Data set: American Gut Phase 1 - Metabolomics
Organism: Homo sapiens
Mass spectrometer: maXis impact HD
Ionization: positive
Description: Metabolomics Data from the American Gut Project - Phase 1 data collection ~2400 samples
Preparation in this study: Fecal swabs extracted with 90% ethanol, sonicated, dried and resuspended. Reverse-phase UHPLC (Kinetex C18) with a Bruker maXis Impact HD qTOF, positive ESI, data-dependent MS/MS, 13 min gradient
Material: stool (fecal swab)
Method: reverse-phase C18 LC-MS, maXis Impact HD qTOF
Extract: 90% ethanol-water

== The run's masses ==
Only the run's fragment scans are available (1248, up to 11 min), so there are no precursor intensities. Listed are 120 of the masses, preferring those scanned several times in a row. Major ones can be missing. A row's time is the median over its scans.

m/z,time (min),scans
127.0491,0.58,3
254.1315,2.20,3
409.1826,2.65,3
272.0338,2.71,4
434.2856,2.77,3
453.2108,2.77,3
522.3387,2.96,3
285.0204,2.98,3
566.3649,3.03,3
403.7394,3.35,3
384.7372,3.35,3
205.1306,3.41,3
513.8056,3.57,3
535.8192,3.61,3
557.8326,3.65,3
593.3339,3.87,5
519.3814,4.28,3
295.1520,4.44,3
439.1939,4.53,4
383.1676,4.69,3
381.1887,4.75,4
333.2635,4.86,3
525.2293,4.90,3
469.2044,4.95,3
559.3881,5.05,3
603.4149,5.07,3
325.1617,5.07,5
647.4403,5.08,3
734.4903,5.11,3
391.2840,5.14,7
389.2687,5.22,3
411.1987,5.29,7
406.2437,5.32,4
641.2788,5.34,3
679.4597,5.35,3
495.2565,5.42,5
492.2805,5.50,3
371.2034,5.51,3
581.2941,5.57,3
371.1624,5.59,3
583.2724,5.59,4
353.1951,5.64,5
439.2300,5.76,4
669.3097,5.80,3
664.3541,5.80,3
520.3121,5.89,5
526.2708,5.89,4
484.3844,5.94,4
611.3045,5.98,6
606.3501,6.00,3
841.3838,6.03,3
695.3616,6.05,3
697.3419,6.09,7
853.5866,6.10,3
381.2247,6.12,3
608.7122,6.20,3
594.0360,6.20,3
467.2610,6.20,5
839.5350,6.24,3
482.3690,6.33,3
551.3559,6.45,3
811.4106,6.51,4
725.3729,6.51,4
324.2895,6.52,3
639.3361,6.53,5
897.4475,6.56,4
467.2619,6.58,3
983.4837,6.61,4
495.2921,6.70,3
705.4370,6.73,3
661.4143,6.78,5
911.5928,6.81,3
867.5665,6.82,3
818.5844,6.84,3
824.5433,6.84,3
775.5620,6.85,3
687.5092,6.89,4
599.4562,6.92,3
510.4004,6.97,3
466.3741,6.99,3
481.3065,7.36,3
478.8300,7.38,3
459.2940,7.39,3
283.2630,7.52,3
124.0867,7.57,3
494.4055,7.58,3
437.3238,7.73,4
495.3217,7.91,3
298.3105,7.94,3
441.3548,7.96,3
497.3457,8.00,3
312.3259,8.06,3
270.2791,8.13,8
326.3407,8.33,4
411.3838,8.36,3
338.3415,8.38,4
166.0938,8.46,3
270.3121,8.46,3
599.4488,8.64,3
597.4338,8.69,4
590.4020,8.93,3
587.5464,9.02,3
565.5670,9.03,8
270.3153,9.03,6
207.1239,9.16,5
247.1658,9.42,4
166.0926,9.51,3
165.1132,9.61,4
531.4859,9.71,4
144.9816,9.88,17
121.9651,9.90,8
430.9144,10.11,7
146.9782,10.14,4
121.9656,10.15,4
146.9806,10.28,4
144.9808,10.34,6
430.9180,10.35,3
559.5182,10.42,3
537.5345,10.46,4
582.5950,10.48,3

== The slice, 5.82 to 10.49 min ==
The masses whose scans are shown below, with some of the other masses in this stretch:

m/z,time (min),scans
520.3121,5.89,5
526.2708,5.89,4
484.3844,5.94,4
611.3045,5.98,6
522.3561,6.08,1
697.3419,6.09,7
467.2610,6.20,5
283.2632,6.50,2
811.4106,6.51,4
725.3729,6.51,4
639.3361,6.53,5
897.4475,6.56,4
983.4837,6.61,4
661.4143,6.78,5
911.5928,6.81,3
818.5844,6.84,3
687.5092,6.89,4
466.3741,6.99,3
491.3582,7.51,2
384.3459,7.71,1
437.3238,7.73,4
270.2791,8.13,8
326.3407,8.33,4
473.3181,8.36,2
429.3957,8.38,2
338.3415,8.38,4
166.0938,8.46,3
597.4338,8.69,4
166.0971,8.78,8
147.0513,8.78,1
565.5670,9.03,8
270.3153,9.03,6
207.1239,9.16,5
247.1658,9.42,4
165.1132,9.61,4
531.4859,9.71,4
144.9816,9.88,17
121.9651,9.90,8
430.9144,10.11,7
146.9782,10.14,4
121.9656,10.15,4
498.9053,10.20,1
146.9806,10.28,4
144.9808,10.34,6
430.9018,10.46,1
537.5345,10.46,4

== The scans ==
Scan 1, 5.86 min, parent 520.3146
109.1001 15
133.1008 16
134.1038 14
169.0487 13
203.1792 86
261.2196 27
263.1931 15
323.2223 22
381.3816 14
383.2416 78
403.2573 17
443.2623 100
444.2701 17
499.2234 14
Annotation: Best ion formula, uncertain: C25H46NO10+. This scan alone may not settle the call. Estimated probability 0.80.
Annotated peaks: 109.1001 C8H13+; 133.1008 C10H13+; 169.0487 C8H9O4+; 203.1792 C15H23+; 261.2196 C18H29O+; 323.2223 C19H31O4+ (C6H15NO6 lost); 383.2416 C21H35O6+ (C4H11NO4 lost); 443.2623 C23H39O8+ (C2H7NO2 lost); 444.2701 C23H40O8+•

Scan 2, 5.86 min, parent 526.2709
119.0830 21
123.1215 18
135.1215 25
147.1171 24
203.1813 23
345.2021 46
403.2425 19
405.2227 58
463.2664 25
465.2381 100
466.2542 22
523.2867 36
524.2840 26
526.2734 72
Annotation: Low-mass fragments fit 147.1171 C11H15+. No formula scored well. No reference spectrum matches.

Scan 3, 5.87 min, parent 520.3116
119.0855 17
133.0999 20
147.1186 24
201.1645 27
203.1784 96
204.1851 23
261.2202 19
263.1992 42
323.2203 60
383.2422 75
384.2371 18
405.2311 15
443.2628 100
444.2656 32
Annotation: The ion is C25H46NO10+. This scan alone may not settle the call. Estimated probability 0.94.
Annotated peaks: 119.0855 C9H11+; 201.1645 C15H21+; 203.1784 C15H23+; 261.2202 C18H29O+; 263.1992 C17H27O2+; 323.2203 C19H31O4+ (C6H15NO6 lost); 383.2422 C21H35O6+ (C4H11NO4 lost); 384.2371 C20H34NO6+ (C5H12O4 lost); 443.2628 C23H39O8+ (C2H7NO2 lost)

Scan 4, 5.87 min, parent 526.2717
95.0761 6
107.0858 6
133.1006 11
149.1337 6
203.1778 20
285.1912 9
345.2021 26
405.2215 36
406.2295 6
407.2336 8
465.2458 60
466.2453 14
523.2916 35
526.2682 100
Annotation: Low-mass fragments fit 133.1006 C10H13+, 107.0858 C8H11+. No formula scored well. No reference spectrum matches.

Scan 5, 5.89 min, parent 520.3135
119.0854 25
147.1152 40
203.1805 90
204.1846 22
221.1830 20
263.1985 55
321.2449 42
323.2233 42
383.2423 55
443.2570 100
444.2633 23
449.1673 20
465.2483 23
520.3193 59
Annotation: Low-mass fragments fit 119.0854 C9H11+. No formula scored well. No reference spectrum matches.

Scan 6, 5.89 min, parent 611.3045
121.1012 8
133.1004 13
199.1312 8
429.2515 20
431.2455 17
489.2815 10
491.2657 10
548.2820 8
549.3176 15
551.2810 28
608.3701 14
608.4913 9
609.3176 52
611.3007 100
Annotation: Best ion formula, uncertain: C29H48NaO12+. This scan alone may not settle the call.

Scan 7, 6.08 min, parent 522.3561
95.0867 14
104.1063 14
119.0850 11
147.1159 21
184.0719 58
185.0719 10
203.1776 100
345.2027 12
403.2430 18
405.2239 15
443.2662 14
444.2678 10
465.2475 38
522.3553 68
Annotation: Level 3: LPC 18:1 | C26H52NO7P | [M+H]+.
Annotated peaks: 104.1063 C5H14NO+; 119.0850 C9H11+; 147.1159 C11H15+; 184.0719 C5H15NO4P+; 345.2027 C14H34O7P+ (C12H19N lost); 522.3553 C26H53NO7P+ precursor

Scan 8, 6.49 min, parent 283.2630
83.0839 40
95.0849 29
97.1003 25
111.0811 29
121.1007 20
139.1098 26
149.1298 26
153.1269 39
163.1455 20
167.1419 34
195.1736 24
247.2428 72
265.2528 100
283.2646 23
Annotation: The ion is C18H35O2+. Estimated probability 1.00.
Annotated peaks: 95.0849 C7H11+ (C11H24O2 lost); 97.1003 C7H13+ (C11H22O2 lost); 111.0811 C7H11O+ (C11H24O lost); 121.1007 C9H13+; 153.1269 C10H17O+ (C8H18O lost); 167.1419 C11H19O+ (C7H16O lost); 195.1736 C13H23O+ (C5H12O lost); 247.2428 C18H31+ (2 H2O lost); 265.2528 C18H33O+ (H2O lost); 283.2646 C18H35O2+ precursor

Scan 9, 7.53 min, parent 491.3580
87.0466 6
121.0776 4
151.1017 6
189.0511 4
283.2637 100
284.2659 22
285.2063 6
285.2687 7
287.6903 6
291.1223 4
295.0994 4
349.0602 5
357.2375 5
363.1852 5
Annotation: Best ion formula, uncertain: C26H51O8+. This scan alone may not settle the call. Estimated probability 0.76.
Annotated peaks: 283.2637 C18H35O2+; 285.2063 C16H29O4+
Structure candidates for C26H50O8 [M+H]+, most likely first: 0.10 CCCCCCCCCCCCCCCC(=O)OCCOCCOCCOCCOCC(=O)O; 0.90 none of these

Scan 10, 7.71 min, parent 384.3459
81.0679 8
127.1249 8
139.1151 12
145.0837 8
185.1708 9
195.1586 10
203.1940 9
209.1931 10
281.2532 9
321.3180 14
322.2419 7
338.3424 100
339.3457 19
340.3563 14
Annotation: The ion is C23H46NO3+. Estimated probability 0.91.
Annotated peaks: 338.3424 C22H44NO+ (CH2O2 lost); 340.3563 C22H46NO+ (CO2 lost)

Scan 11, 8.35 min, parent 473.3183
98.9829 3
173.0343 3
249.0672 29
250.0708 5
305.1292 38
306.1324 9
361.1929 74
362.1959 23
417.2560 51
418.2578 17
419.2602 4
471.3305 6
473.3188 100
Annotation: Ion C29H46O3P+, likely [M+H]+ of C29H45O3P; structure open. Estimated probability 0.93. Likely class: Benzene and substituted derivatives.
Annotated peaks: 249.0672 C13H14O3P+; 305.1292 C17H22O3P+ (C12H24 lost); 361.1929 C21H30O3P+ (C8H16 lost); 417.2560 C25H38O3P+ (C4H8 lost); 473.3188 C29H46O3P+ precursor
Structure candidates for C29H45O3P [M+H]+, most likely first: 0.25 CC(C)(C)c1ccc(OP(C)(=O)Oc2ccc(C(C)(C)C)cc2C(C)(C)C)c(C(C)(C)C)c1; 0.14 bis(2,4-ditert-butylphenyl) methyl phosphite, COP(Oc1ccc(C(C)(C)C)cc1C(C)(C)C)Oc1ccc(C(C)(C)C)cc1C(C)(C)C; 0.11 Cc1cc(C(C)(C)C)c(OP(O)Oc2ccc(C(C)(C)C)cc2C(C)(C)C)c(C(C)(C)C)c1; 0.50 none of these

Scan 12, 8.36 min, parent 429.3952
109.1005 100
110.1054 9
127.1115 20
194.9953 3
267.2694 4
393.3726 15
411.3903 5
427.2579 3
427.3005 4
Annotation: Ion C26H53O4+, likely [M+H]+ of C26H52O4; structure open. Estimated probability 0.97. Likely class: Fatty Acyls.
Annotated peaks: 109.1005 C8H13+; 127.1115 C8H15O+; 267.2694 C18H35O+ (C8H18O3 lost); 393.3726 C26H49O2+ (2 H2O lost)

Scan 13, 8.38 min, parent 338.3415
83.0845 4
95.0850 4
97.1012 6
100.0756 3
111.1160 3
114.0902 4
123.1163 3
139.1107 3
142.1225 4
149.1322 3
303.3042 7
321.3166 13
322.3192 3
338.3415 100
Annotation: Ion C22H44NO+, likely [M+H]+ of C22H43NO; structure open. Estimated probability 0.96. Likely class: Fatty Acyls.
Annotated peaks: 83.0845 C6H11+; 95.0850 C7H11+; 97.1012 C7H13+; 100.0756 C5H10NO+; 111.1160 C8H15+; 114.0902 C6H12NO+; 123.1163 C9H15+; 139.1107 C9H15O+ (C13H29N lost); 142.1225 C8H16NO+ (C14H28 lost); 149.1322 C11H17+; 303.3042 C22H39+ (H2O + NH3 lost); 321.3166 C22H41O+ (NH3 lost); 338.3415 C22H44NO+ precursor

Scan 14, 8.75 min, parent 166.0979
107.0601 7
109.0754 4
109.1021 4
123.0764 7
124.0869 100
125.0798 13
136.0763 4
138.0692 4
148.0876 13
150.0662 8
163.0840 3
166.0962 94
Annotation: Ion C8H12N3O+, likely [M+H]+ of C8H11N3O; structure open. Estimated probability 0.93. Likely class: Organonitrogen compounds.
Annotated peaks: 107.0601 C6H7N2+ (C2H5NO lost); 109.0754 C6H9N2+ (C2H3NO lost); 124.0869 C6H10N3+ (C2H2O lost); 148.0876 C8H10N3+ (H2O lost); 150.0662 C7H8N3O+ (CH4 lost); 166.0962 C8H12N3O+ precursor
Structure candidates for C8H11N3O [M+H]+, most likely first: 0.05 N-(4,6-dimethylpyrimidin-2-yl)acetamide, CC(=O)Nc1nc(C)cc(C)n1; 0.05 N-(2,5-dimethylpyrimidin-4-yl)acetamide, CC(=O)Nc1nc(C)ncc1C (in silico); 0.90 none of these

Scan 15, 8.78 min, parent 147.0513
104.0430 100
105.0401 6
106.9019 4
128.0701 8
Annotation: Ion C3H7N4O3+, likely [M+H]+ of C3H6N4O3; structure open. Some main peaks are unassigned, so the spectrum may be mixed.

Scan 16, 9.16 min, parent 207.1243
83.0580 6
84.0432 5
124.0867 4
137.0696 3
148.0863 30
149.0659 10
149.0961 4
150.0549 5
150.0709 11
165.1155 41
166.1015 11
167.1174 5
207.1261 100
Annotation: [M+NH4]+ of C10H11N3O; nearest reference CC1CC=NN1C(=O)c1cccnc1, or a close isomer. Ambiguous: Azolimine (Cn1c(O)cn(-c2ccccc2)c1=N) fits too. Class: Organoheterocyclic compounds / Pyridines and derivatives.
Annotated peaks: 124.0867 C6H10N3+ (C4H5NO lost); 148.0863 C8H10N3+ (C2H5NO lost); 207.1261 C10H15N4O+ precursor

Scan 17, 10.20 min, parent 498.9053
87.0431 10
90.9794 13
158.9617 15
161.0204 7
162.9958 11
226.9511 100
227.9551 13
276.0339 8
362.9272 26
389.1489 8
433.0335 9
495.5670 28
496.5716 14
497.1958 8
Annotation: Low-mass fragments fit 87.0431 C4H7O2+. No formula scored well. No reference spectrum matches.

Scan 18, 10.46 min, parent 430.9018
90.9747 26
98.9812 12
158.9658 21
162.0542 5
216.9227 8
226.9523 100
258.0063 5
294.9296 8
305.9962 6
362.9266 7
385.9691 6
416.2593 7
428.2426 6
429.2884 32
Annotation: Likely inorganic or metal-containing ion. Estimated probability 0.80.

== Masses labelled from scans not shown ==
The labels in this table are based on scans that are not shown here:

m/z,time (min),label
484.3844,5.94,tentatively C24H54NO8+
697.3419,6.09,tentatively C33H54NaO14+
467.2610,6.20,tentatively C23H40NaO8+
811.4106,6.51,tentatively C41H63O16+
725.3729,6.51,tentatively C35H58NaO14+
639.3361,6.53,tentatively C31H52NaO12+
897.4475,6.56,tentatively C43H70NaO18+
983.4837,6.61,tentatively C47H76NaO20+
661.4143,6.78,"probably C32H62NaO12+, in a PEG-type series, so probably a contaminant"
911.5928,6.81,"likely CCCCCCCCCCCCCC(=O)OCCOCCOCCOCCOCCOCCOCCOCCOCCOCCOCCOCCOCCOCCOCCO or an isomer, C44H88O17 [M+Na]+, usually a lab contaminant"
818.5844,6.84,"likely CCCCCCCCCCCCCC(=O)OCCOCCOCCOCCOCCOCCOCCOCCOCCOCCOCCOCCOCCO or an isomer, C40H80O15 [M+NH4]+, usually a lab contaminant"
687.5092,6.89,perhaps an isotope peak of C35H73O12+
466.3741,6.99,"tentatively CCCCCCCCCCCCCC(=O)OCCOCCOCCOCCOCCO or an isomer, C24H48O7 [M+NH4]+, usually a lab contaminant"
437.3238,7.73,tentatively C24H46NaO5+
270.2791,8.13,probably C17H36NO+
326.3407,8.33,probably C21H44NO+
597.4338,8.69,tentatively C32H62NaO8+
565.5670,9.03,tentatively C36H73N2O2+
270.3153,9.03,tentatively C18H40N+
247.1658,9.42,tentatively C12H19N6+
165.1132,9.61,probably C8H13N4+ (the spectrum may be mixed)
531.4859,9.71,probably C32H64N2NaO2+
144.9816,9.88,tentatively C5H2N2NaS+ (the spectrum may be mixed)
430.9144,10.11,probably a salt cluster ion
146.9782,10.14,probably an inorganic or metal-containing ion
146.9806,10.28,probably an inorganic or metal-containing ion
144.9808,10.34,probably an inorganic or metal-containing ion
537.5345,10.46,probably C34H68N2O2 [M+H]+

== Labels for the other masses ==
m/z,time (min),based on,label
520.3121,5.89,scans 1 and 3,tentatively C25H46NO10+
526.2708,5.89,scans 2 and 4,not assigned
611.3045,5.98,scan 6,tentatively C29H48NaO12+
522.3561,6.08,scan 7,"LPC 18:1, C26H52NO7P [M+H]+"
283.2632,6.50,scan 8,C18H35O2+
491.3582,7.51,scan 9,tentatively C26H51O8+
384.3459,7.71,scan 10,C23H46NO3+
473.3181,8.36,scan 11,probably C29H45O3P [M+H]+
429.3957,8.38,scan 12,probably C26H52O4 [M+H]+
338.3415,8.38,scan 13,probably C22H43NO [M+H]+
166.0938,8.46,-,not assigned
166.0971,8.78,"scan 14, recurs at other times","probably C8H11N3O [M+H]+ (perhaps background, or a peak's tail)"
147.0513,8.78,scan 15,probably C3H6N4O3 [M+H]+ (the spectrum may be mixed)
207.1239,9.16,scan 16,"tentatively CC1CC=NN1C(=O)c1cccnc1 or an isomer, C10H11N3O [M+NH4]+"
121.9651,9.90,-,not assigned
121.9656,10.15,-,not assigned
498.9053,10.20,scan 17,not assigned
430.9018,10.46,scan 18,probably an inorganic or metal-containing ion